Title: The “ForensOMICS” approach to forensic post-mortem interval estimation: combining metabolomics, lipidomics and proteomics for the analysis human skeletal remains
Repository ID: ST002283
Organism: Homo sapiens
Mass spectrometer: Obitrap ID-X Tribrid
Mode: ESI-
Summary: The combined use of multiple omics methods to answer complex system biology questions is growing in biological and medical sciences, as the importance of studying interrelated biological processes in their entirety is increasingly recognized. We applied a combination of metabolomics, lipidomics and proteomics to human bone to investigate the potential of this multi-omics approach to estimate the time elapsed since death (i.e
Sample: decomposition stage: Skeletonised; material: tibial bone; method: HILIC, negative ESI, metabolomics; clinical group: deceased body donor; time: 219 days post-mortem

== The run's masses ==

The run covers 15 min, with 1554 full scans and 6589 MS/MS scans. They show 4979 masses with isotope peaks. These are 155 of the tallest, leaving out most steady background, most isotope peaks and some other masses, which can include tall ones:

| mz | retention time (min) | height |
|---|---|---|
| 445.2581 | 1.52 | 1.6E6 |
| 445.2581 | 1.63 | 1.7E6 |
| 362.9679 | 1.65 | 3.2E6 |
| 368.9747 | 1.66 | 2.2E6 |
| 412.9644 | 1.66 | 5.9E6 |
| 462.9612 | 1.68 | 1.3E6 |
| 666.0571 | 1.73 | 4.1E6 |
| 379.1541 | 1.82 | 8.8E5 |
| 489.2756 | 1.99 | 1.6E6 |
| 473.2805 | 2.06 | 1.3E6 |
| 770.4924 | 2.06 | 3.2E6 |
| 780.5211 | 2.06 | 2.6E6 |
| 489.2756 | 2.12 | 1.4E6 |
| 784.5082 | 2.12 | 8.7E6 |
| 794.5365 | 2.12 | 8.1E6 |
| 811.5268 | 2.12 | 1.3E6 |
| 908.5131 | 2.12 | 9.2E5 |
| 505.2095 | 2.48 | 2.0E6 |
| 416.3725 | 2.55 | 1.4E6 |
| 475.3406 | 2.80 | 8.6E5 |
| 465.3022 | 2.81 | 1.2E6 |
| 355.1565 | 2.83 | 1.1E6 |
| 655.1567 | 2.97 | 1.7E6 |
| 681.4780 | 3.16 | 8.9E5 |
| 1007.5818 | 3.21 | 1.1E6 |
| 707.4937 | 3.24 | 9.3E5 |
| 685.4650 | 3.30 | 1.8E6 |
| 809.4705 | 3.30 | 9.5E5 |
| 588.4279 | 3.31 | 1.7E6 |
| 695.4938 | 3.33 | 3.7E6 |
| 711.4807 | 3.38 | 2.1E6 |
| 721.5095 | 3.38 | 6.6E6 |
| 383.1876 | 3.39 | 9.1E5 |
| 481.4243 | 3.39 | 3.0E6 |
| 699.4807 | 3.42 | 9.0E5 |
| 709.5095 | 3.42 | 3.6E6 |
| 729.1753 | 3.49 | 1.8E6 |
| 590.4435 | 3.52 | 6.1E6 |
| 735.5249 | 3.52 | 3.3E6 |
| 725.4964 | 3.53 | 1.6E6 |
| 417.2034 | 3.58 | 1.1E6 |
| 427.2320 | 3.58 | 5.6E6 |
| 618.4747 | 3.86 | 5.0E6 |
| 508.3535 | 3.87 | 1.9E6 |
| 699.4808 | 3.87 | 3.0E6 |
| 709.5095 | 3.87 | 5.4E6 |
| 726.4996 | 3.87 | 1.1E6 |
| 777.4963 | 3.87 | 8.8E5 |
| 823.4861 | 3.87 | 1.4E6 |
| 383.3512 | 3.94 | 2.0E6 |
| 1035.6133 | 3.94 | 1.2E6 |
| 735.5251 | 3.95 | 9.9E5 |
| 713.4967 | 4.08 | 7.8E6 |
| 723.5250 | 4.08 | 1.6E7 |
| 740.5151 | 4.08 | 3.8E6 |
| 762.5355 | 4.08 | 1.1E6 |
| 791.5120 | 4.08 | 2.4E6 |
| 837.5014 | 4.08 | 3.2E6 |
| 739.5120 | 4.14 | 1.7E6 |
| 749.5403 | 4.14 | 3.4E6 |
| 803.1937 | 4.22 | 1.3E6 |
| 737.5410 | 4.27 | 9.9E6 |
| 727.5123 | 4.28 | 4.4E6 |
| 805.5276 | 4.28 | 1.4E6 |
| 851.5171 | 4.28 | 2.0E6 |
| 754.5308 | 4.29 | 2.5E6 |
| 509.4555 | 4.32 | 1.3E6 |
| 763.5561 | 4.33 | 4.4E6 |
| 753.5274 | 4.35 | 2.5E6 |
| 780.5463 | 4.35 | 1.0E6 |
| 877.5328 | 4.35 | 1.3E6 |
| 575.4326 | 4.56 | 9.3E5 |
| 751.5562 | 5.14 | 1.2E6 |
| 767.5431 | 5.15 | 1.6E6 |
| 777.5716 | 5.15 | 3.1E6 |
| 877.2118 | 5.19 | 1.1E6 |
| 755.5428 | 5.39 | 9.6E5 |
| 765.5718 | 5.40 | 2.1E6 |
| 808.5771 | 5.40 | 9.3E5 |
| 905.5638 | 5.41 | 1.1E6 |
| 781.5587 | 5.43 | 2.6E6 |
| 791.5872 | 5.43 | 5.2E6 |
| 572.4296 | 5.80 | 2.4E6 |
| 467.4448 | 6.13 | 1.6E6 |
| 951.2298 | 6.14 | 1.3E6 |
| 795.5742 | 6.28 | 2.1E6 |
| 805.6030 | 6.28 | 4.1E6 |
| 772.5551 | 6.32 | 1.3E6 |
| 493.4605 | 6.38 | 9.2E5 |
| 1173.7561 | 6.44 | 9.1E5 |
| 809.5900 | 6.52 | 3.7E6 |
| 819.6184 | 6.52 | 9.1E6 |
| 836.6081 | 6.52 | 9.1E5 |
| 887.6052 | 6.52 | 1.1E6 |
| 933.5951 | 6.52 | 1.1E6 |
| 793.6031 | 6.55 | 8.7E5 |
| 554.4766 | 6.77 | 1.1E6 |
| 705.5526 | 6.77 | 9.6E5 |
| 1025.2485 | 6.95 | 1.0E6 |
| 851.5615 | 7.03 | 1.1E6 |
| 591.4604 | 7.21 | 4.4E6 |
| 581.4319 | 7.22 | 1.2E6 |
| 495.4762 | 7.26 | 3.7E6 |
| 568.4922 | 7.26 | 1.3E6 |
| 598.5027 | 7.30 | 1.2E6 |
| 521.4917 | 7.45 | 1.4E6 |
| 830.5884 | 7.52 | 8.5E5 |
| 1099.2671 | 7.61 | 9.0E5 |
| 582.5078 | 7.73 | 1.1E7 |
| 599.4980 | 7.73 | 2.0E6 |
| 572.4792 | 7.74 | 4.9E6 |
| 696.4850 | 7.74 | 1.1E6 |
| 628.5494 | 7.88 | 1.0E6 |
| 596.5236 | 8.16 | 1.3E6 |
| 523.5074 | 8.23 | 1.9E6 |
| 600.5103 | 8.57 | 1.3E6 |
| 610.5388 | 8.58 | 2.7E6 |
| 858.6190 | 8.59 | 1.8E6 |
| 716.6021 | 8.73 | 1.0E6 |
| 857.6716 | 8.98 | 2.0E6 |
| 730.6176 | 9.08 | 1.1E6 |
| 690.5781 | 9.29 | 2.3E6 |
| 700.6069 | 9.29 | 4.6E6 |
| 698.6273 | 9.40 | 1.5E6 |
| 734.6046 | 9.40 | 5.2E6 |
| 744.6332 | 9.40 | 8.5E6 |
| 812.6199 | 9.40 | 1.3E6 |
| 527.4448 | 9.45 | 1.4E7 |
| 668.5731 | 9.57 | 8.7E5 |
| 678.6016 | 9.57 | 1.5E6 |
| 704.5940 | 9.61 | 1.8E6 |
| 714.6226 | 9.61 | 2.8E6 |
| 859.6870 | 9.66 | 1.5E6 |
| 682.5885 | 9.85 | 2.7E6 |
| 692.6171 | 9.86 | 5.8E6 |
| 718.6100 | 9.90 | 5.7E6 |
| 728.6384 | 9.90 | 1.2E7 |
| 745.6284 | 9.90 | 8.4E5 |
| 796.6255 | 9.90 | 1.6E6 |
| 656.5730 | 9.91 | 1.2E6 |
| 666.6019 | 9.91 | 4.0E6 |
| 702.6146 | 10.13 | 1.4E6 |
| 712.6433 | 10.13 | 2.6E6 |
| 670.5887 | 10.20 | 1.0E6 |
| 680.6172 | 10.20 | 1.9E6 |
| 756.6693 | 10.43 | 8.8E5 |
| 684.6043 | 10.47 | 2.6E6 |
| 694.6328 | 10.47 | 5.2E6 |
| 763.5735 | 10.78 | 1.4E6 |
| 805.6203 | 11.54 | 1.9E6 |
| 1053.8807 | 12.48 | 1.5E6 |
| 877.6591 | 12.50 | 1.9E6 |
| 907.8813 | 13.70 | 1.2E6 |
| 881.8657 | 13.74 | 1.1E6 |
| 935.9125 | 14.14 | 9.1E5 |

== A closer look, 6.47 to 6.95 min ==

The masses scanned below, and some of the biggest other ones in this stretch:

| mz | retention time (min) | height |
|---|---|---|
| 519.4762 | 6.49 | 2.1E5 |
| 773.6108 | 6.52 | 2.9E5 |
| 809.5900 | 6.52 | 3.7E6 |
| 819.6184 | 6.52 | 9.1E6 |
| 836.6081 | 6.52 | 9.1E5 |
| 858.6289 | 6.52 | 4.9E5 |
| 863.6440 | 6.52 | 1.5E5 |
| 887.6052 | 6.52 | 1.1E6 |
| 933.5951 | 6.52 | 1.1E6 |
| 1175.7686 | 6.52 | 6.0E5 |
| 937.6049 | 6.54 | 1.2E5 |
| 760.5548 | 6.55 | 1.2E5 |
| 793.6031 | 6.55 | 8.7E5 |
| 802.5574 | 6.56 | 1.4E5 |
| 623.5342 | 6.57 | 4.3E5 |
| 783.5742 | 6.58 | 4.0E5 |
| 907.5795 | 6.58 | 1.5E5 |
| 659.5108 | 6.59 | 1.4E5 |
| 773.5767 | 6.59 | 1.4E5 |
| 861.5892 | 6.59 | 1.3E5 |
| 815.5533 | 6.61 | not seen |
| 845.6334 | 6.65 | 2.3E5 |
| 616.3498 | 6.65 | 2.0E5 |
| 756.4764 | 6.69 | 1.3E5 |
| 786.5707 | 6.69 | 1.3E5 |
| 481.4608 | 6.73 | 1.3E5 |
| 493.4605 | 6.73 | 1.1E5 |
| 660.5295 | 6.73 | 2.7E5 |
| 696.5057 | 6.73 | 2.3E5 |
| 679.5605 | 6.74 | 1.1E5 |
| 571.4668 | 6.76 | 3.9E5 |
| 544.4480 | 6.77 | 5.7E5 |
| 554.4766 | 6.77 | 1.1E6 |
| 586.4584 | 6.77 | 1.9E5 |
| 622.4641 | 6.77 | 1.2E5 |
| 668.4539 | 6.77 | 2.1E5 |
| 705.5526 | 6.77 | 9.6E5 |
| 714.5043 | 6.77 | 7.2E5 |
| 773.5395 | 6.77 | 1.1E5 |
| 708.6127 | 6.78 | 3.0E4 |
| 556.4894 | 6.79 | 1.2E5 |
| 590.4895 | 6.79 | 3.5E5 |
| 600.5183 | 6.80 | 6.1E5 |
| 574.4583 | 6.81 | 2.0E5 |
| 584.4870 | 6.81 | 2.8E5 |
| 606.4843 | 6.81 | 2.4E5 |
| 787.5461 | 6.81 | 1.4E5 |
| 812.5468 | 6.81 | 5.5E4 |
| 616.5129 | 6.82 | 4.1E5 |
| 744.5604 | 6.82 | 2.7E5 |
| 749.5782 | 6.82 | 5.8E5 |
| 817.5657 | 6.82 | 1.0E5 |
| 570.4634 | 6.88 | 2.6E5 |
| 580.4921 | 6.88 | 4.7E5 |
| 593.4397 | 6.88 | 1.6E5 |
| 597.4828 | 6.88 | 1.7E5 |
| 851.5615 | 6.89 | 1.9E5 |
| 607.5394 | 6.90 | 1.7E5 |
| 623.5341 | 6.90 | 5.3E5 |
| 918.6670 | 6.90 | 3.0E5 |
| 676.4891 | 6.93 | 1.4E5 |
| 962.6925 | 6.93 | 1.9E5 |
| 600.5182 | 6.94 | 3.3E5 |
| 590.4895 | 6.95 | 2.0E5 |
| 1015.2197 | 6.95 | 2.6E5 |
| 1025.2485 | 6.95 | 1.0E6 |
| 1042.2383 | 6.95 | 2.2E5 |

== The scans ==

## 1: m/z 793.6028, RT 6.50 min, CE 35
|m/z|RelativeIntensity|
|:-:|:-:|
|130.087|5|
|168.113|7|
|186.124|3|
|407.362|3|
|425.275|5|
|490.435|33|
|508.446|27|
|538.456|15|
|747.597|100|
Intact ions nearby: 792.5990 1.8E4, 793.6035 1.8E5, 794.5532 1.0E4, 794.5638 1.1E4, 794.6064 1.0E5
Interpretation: Losses from the precursor: CH2O2 to 747.597. Ion formula probably C42H86N2O9P-. A better scan would help confirm this. Confidence 0.73.

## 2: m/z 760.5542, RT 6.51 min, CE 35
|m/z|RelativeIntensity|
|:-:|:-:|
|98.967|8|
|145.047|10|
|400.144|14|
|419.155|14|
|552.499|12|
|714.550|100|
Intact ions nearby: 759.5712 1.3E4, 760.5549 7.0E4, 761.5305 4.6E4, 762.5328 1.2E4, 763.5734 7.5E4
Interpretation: Losses from the precursor: CH2O2 to 714.550. Composition C41H78NO11-; not identified further. Confidence 0.94. Class: Sphingolipids. A better scan would help confirm this.

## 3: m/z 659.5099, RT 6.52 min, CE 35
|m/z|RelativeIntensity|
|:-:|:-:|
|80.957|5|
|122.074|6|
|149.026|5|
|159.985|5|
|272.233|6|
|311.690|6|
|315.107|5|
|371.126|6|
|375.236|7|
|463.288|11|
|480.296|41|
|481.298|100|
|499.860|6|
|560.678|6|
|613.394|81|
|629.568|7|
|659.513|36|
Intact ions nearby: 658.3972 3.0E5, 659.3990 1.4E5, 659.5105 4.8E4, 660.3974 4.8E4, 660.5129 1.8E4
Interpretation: Ion formula probably C36H72N2O6P-. Much of the strong signal is not assigned to this ion. The spectrum may be mixed.

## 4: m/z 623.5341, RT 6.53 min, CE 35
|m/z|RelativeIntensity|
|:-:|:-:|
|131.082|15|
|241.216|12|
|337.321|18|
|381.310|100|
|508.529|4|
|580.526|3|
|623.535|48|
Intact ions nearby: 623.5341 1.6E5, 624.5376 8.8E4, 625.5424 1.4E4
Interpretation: Assigned ions: 381.310 C22H41N2O3-, 337.321 C21H41N2O-, 131.082 C5H11N2O2-. Ion C37H71N2O5-, likely [M-H]- of C37H72N2O5; structure open. Confidence 0.96.
Possible structures for C37H72N2O5 [M-H]- (probability): Ornithine-containing lipid, CC(C)CCCCCCCCCCCC(=O)OC(CCCCCCCCCCCC(C)C)CC(=O)NC(CCCN)C(=O)O: 0.24 | NAOrn 15:0/17:0, CCCCCCCCCCCCCCC(=O)OC(CCCCCCCC)CCCCCCCC(=O)NC(CCCN)C(=O)O: 0.16 | none of these: 0.60

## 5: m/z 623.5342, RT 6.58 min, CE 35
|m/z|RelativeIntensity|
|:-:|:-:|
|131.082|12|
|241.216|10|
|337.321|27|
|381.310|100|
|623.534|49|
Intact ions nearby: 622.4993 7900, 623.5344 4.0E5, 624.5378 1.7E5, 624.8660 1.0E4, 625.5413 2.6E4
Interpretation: Assigned product ions: 381.310 C22H41N2O3-, 337.321 C21H41N2O-, 241.216 C15H29O2-, 131.082 C5H11N2O2-. Ion C37H71N2O5-, likely [M-H]- of C37H72N2O5; structure open. Confidence 0.96. Class: Carboxylic acids and derivatives.
Possible structures for C37H72N2O5 [M-H]- (probability): Ornithine-containing lipid, CC(C)CCCCCCCCCCCC(=O)OC(CCCCCCCCCCCC(C)C)CC(=O)NC(CCCN)C(=O)O: 0.24 | NAOrn 15:0/17:0, CCCCCCCCCCCCCCC(=O)OC(CCCCCCCC)CCCCCCCC(=O)NC(CCCN)C(=O)O: 0.16 | none of these: 0.60

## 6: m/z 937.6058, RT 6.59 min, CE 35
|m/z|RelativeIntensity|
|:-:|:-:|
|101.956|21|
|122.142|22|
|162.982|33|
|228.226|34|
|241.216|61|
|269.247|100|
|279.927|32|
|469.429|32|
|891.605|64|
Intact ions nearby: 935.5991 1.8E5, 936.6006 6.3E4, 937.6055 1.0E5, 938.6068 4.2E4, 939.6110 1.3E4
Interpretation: Losses from the precursor: CH2O2 to 891.605. Assigned ions: 891.605 C47H87O15-, 469.429 C29H57O4-, 269.247 C17H33O2-, 241.216 C15H29O2-. Ion formula probably C48H89O17-. Confidence 0.69.

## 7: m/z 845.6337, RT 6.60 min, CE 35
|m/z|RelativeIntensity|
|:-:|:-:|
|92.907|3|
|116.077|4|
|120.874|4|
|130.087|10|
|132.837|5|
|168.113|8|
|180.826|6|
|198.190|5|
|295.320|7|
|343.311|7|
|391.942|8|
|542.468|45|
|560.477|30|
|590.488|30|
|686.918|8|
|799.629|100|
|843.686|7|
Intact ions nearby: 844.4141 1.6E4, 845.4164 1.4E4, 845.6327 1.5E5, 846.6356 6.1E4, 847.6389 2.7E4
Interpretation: Losses from the precursor: CH2O2 to 799.629. Fragment formulas: 799.629 C47H83N4O6-, 542.468 C34H60N3O2-, 343.311 C23H39N2-, 168.113 C8H14N3O-, 130.087 C6H12NO2-. Ion formula probably C48H85N4O8-. Confidence 0.54.

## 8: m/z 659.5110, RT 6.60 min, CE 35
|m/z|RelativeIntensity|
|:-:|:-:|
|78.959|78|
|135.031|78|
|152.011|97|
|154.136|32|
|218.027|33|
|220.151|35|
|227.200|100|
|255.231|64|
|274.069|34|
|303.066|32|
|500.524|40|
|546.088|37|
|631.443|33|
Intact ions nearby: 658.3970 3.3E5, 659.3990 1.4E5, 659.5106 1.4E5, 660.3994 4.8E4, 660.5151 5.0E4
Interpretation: Elutes with scan 4, and the two masses fit one molecule, C37H72N2O5, as [M-H]- there and [M+Cl]- here. Without that clue: Probably PE-Cer 34:1;O2, C36H73N2O6P, as [M-H]-. A better scan would help confirm this. Confidence 0.73.

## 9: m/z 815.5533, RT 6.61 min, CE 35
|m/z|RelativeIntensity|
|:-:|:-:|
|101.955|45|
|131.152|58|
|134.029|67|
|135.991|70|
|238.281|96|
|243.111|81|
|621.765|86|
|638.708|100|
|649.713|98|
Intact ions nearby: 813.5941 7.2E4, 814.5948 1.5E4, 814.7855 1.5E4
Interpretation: Ion formula probably C41H81N2NaO10P-. This ion alone may not settle the call. Much of the strong signal is not assigned to this ion.

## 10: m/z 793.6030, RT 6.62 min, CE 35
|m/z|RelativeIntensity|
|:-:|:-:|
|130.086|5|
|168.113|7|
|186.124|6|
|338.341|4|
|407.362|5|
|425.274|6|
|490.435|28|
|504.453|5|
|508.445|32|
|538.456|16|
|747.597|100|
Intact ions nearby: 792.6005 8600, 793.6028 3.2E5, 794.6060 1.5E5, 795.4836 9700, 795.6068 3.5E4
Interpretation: Losses from the precursor: CH2O2 to 747.597. Ion formula probably C42H86N2O9P-. A better scan would help confirm this. Confidence 0.73.

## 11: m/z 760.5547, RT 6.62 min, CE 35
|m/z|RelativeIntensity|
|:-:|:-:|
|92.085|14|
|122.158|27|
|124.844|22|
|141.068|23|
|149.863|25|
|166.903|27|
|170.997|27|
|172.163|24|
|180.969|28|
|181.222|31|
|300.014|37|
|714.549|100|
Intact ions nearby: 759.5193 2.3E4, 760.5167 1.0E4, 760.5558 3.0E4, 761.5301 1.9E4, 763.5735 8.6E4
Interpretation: Losses from the precursor: CH2O2 to 714.549. Composition C41H78NO11-; not identified further. A better scan would help confirm this. Much of the strong signal is not assigned to this ion.

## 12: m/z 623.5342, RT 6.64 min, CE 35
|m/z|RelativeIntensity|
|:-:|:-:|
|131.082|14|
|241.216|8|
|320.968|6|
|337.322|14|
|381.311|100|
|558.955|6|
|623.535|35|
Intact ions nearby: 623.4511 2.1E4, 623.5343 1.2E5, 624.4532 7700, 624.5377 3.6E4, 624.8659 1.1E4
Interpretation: Fragment formulas: 381.311 C22H41N2O3-, 337.322 C21H41N2O-. Ion C37H71N2O5-, likely [M-H]- of C37H72N2O5; structure open. Confidence 0.96. Class: Carboxylic acids and derivatives.
Possible structures for C37H72N2O5 [M-H]- (probability): Ornithine-containing lipid, CC(C)CCCCCCCCCCCC(=O)OC(CCCCCCCCCCCC(C)C)CC(=O)NC(CCCN)C(=O)O: 0.24 | NAOrn 15:0/17:0, CCCCCCCCCCCCCCC(=O)OC(CCCCCCCC)CCCCCCCC(=O)NC(CCCN)C(=O)O: 0.16 | none of these: 0.60

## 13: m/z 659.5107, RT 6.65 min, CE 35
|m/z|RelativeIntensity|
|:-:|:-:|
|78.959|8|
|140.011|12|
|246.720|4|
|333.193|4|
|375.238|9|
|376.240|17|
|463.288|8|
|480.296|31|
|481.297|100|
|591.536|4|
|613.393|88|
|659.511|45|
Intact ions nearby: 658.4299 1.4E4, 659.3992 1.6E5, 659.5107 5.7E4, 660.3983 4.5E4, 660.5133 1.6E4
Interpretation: Elutes with scan 4, and together they fit one molecule, C37H72N2O5, as [M-H]- there and [M+Cl]- here. Without that clue: Assigned product ions: 463.288 C22H44N2O6P-, 375.238 C18H36N2O4P-, 140.011 C2H7NO4P-, 78.959 O3P-. Ion formula probably C36H72N2O6P-. Much of the strong signal is not assigned to this ion. The spectrum may be mixed.

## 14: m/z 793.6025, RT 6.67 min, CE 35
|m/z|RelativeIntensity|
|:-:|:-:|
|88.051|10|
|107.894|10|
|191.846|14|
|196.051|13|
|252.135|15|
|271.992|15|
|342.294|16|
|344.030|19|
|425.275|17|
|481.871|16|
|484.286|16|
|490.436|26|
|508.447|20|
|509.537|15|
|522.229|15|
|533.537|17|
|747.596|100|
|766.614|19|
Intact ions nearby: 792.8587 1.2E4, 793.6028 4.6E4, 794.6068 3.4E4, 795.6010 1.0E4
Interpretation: Losses from the precursor: CH2O2 to 747.596. Ion formula probably C42H86N2O9P-. A better scan would help confirm this. Confidence 0.81.

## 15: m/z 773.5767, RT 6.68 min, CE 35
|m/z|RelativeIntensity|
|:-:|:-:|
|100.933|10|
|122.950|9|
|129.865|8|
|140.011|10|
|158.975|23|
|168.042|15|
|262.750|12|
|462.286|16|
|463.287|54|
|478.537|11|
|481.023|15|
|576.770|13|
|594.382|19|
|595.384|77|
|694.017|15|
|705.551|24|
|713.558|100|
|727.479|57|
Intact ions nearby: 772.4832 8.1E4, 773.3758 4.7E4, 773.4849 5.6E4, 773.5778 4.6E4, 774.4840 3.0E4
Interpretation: Losses from the precursor: C2H4O2 to 713.558. Peaks explained: 713.558 C40H78N2O6P-, 705.551 C38H78N2O7P-, 478.537 C33H68N-, 168.042 C4H11NO4P-. [M+HCOO]- of SM 36:2;O2, C41H81N2O6P. Much of the strong signal is not assigned to this ion. The spectrum may be mixed.

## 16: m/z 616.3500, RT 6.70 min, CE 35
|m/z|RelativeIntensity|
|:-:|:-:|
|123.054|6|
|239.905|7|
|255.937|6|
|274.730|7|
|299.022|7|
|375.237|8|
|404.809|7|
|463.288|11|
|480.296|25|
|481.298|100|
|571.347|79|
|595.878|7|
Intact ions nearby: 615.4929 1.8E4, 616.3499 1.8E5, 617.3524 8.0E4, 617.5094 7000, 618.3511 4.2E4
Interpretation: Tentative formulas, best first: C34H50NO9- 0.27; C31H54NO9S- 0.15.

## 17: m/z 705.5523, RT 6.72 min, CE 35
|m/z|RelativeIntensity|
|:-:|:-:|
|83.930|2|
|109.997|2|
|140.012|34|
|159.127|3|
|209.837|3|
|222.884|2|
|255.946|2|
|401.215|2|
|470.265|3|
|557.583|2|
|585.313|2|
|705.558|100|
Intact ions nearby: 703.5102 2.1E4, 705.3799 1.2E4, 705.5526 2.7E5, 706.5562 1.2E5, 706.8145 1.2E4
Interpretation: A weak lead: PE-Cer 36:0;O3, C38H79N2O7P, [M-H]-. A better scan would help confirm this. Confidence 0.69.

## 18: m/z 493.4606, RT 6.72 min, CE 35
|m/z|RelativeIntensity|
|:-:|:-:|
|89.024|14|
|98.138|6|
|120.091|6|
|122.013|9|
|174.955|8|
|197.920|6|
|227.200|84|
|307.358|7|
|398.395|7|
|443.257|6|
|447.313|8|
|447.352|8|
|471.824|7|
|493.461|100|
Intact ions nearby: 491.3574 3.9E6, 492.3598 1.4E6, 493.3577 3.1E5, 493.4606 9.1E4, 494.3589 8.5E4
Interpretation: Ion formula probably C32H61O3-. A better scan would help confirm this. Confidence 0.83. The spectrum may be mixed.

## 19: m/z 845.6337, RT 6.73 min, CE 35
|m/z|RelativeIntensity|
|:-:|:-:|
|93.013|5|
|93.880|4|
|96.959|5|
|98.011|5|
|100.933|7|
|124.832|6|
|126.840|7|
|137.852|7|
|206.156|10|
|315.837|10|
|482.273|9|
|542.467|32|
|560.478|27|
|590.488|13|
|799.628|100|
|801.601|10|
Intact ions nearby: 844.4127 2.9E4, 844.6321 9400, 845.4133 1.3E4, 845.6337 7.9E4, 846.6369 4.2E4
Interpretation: Losses from the precursor: CH2O2 to 799.628. Fragment formulas: 799.628 C47H83N4O6-, 542.467 C34H60N3O2-, 482.273 C25H40NO8-. Ion formula probably C48H85N4O8-. Confidence 0.54.

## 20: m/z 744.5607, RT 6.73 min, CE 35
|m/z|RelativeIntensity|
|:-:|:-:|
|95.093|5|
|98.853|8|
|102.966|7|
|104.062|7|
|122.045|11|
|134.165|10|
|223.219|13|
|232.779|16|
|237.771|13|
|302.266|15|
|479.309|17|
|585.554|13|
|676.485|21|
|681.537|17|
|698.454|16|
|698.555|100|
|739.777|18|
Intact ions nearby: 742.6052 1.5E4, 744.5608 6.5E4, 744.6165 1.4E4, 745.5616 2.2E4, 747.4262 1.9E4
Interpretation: Losses from the precursor: CH2O2 to 698.555. Composition C41H78NO10-; not identified further. Confidence 0.97. Class: Sphingolipids. A better scan would help confirm this.

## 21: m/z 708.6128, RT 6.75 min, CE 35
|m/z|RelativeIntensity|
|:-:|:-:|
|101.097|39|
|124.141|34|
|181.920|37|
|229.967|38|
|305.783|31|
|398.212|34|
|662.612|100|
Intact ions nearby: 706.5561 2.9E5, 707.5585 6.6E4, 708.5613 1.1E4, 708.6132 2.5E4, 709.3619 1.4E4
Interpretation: Fragments: 662.612 C42H80NO4-, 101.097 C6H13O-. Ion formula probably C43H82NO6-.

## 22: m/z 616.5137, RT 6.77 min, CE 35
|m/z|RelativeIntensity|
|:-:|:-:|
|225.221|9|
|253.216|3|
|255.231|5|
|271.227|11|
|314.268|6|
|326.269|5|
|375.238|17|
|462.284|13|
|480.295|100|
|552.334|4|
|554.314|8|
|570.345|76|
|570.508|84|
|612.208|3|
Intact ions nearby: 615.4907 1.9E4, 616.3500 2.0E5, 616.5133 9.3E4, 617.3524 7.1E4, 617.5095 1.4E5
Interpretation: Losses from the precursor: CH2O2 to 570.508. Assigned product ions: 570.508 C34H68NO5-, 375.238 C19H35O7-, 271.227 C16H31O3-. Composition C35H70NO7-; not identified further. Much of the strong signal is not assigned to this ion. The spectrum may be mixed.

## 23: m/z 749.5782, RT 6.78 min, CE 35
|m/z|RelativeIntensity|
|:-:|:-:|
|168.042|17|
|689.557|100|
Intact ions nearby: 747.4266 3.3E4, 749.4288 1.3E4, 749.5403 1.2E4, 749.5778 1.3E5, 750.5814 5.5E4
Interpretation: Fragment formulas: 689.557 C38H78N2O6P-, 168.042 C4H11NO4P-. Fragments are those of a sphingomyelin. Mass fits SM 34:0;O2, C39H81N2O6P, as [M+HCOO]-.

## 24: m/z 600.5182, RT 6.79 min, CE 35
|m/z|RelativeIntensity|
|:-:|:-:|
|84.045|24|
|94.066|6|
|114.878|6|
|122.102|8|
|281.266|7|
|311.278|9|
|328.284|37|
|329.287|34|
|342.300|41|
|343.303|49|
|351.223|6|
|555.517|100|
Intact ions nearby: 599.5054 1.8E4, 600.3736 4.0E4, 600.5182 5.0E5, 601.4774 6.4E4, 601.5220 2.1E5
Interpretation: Assigned product ions: 342.300 C20H40NO3-, 328.284 C19H38NO3-, 84.045 C4H6NO-. Ion formula probably C35H70NO6-. Confidence 0.89.

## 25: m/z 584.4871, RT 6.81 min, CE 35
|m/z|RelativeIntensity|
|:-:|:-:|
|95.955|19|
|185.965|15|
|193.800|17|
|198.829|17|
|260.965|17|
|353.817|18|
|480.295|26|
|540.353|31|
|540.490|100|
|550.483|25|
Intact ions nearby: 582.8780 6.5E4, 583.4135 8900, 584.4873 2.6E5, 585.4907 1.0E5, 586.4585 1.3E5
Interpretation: Composition C34H66NO6-; not identified further. A better scan would help confirm this. Much of the strong signal is not assigned to this ion.

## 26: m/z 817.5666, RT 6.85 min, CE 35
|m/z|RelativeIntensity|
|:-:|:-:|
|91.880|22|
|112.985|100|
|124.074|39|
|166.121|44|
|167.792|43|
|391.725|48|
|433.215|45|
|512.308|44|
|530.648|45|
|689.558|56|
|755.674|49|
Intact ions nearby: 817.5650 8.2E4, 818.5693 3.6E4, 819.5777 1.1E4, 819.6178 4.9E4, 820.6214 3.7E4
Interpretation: Appears at about the same time as scan 23, and together they fit one molecule, C39H81N2O6P, as [M+HCOO]- there and [M+HCOO+HCOONa]- here. So this ion is probably C41H83N2NaO10P-.

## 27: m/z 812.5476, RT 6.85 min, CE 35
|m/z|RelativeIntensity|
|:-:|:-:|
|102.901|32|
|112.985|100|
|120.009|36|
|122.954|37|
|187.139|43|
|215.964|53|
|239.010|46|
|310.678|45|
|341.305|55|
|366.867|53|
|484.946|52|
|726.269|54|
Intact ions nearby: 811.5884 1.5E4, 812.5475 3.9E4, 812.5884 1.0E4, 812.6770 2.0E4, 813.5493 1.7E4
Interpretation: Ion formula probably C42H79NNaO12-. This ion alone may not settle the call.

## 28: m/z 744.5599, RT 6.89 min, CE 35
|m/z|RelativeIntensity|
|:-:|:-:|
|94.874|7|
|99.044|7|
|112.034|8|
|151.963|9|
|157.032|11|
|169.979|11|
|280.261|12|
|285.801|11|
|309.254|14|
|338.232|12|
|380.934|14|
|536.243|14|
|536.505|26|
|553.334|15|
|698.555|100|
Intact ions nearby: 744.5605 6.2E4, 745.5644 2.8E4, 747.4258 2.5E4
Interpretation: Losses from the precursor: CH2O2 to 698.555. Composition C41H78NO10-; not identified further. Confidence 0.97. Class: Sphingolipids. A better scan would help confirm this.

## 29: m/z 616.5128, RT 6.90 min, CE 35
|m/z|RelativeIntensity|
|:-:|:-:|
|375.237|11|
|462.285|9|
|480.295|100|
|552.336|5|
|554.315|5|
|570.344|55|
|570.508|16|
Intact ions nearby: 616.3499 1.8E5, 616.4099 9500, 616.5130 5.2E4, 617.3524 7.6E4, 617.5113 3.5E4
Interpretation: Composition C35H70NO7-; not identified further. A better scan would help confirm this. Much of the strong signal is not assigned to this ion. The spectrum may be mixed.

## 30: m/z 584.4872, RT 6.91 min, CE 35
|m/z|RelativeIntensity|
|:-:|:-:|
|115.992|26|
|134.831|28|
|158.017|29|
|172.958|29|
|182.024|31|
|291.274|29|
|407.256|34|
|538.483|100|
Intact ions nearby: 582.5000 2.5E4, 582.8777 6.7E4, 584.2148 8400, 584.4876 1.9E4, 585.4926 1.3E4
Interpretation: Losses from the precursor: CH2O2 to 538.483. Ion formula probably C34H66NO6-.

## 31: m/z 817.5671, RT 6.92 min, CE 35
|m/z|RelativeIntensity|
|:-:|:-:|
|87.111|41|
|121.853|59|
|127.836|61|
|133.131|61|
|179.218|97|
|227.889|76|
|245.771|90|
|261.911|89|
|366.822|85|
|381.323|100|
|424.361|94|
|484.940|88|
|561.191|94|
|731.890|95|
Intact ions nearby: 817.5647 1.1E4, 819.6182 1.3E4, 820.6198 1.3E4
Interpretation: Appears at about the same time as scan 23, and the two masses fit one molecule, C39H81N2O6P, as [M+HCOO]- there and [M+HCOO+HCOONa]- here. That would make the ion C41H83N2NaO10P-.

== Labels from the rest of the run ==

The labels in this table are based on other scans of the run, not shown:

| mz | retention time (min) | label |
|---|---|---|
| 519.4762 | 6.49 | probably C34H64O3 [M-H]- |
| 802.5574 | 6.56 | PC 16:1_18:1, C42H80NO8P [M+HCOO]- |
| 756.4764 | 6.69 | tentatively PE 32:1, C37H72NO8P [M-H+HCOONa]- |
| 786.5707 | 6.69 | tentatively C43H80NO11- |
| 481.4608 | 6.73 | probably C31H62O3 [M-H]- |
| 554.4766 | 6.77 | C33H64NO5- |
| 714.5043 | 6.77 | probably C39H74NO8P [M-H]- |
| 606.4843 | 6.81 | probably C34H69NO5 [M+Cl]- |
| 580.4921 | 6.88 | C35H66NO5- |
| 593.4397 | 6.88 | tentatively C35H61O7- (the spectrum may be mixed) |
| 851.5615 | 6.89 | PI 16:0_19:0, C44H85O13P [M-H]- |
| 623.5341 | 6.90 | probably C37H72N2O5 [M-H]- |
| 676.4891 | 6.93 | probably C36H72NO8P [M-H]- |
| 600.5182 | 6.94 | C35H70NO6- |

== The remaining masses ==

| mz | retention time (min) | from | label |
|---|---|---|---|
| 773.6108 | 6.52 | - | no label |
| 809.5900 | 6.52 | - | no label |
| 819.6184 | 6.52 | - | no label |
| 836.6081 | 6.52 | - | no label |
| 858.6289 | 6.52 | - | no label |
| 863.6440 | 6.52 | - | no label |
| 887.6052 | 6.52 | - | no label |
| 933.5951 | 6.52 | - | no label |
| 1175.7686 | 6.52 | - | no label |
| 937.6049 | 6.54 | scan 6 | tentatively C48H89O17- |
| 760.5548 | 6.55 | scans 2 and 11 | probably C41H78NO11- |
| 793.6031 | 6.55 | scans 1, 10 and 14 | tentatively C42H86N2O9P- |
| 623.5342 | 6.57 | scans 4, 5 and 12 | probably C37H72N2O5 [M-H]- |
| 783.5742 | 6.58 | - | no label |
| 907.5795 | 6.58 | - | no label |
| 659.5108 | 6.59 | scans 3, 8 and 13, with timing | likely PE-Cer 34:1;O2, C36H73N2O6P [M-H]-, though it may just be [M+Cl]- of the molecule that gives 623.5342 (C37H72N2O5) |
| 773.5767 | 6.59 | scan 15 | likely SM 36:2;O2, C41H81N2O6P [M+HCOO]- (the spectrum may be mixed) |
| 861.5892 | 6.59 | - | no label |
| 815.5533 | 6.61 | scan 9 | tentatively C41H81N2NaO10P- (the spectrum may be mixed) (not in the survey scan, so doubtful) |
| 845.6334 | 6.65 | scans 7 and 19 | tentatively C48H85N4O8- |
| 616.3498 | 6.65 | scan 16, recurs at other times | no label (perhaps background, or a peak's tail) |
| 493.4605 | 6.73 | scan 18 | tentatively C32H61O3- (the spectrum may be mixed) |
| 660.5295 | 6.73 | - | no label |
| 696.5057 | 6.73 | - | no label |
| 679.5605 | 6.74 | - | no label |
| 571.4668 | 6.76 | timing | probably [M+NO3]- of the molecule that gives 554.4766 (C32H63NO3) |
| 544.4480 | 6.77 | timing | probably [M+Cl]- of the molecule that gives 554.4766 (C32H63NO3) |
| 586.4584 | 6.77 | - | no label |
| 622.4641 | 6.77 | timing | probably [M+HCOO+HCOONa]- of the molecule that gives 554.4766 (C32H63NO3) |
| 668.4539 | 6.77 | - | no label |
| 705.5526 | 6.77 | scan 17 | tentatively PE-Cer 36:0;O3, C38H79N2O7P [M-H]- |
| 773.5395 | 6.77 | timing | probably [M-H+HCOONa]- of the molecule that gives 705.5526 (tentatively PE-Cer 36:0;O3) |
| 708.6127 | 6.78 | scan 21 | tentatively C43H82NO6- |
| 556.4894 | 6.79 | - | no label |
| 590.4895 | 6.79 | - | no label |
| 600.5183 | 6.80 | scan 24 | tentatively C35H70NO6- |
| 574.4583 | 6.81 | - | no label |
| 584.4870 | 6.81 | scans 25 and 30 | probably C34H66NO6- (the spectrum may be mixed) |
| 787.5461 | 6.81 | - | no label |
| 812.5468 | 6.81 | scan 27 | tentatively C42H79NNaO12- |
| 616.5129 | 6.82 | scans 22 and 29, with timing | probably [M+HCOO]- of the molecule that gives 606.4843 (C34H69NO5) |
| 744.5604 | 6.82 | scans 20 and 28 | probably C41H78NO10- |
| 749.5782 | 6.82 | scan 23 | SM 34:0;O2, C39H81N2O6P [M+HCOO]- |
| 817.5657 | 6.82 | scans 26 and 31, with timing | probably [M+HCOO+HCOONa]- of the molecule that gives 749.5782 (SM 34:0;O2) |
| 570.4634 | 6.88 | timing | probably [M+Cl]- of the molecule that gives 580.4921 (C34H65NO3) |
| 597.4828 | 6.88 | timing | probably [M+NO3]- of the molecule that gives 580.4921 (C34H65NO3) |
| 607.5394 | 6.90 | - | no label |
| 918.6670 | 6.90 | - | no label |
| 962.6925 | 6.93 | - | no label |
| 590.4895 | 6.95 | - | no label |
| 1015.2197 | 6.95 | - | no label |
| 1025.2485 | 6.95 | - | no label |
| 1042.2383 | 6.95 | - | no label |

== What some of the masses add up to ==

- At 6.77 min, 2 masses probably come from one molecule, tentatively PE-Cer 36:0;O3 (C38H79N2O7P): 705.5526 [M-H]- and 773.5395 [M-H+HCOONa]-.
- At 6.77 min, 4 masses probably come from one molecule, C32H63NO3: 554.4766 [M+HCOO]-, 544.4480 [M+Cl]-, 571.4668 [M+NO3]- and 622.4641 [M+HCOO+HCOONa]-.
- At 6.81 min, 2 masses probably come from one molecule, C34H69NO5: 606.4843 [M+Cl]- and 616.5129 [M+HCOO]-.
- At 6.82 min, 2 masses probably come from one molecule, SM 34:0;O2 (C39H81N2O6P): 749.5782 [M+HCOO]- and 817.5657 [M+HCOO+HCOONa]-.
- At 6.88 min, 3 masses probably come from one molecule, C34H65NO3: 580.4921 [M+HCOO]-, 570.4634 [M+Cl]- and 597.4828 [M+NO3]-.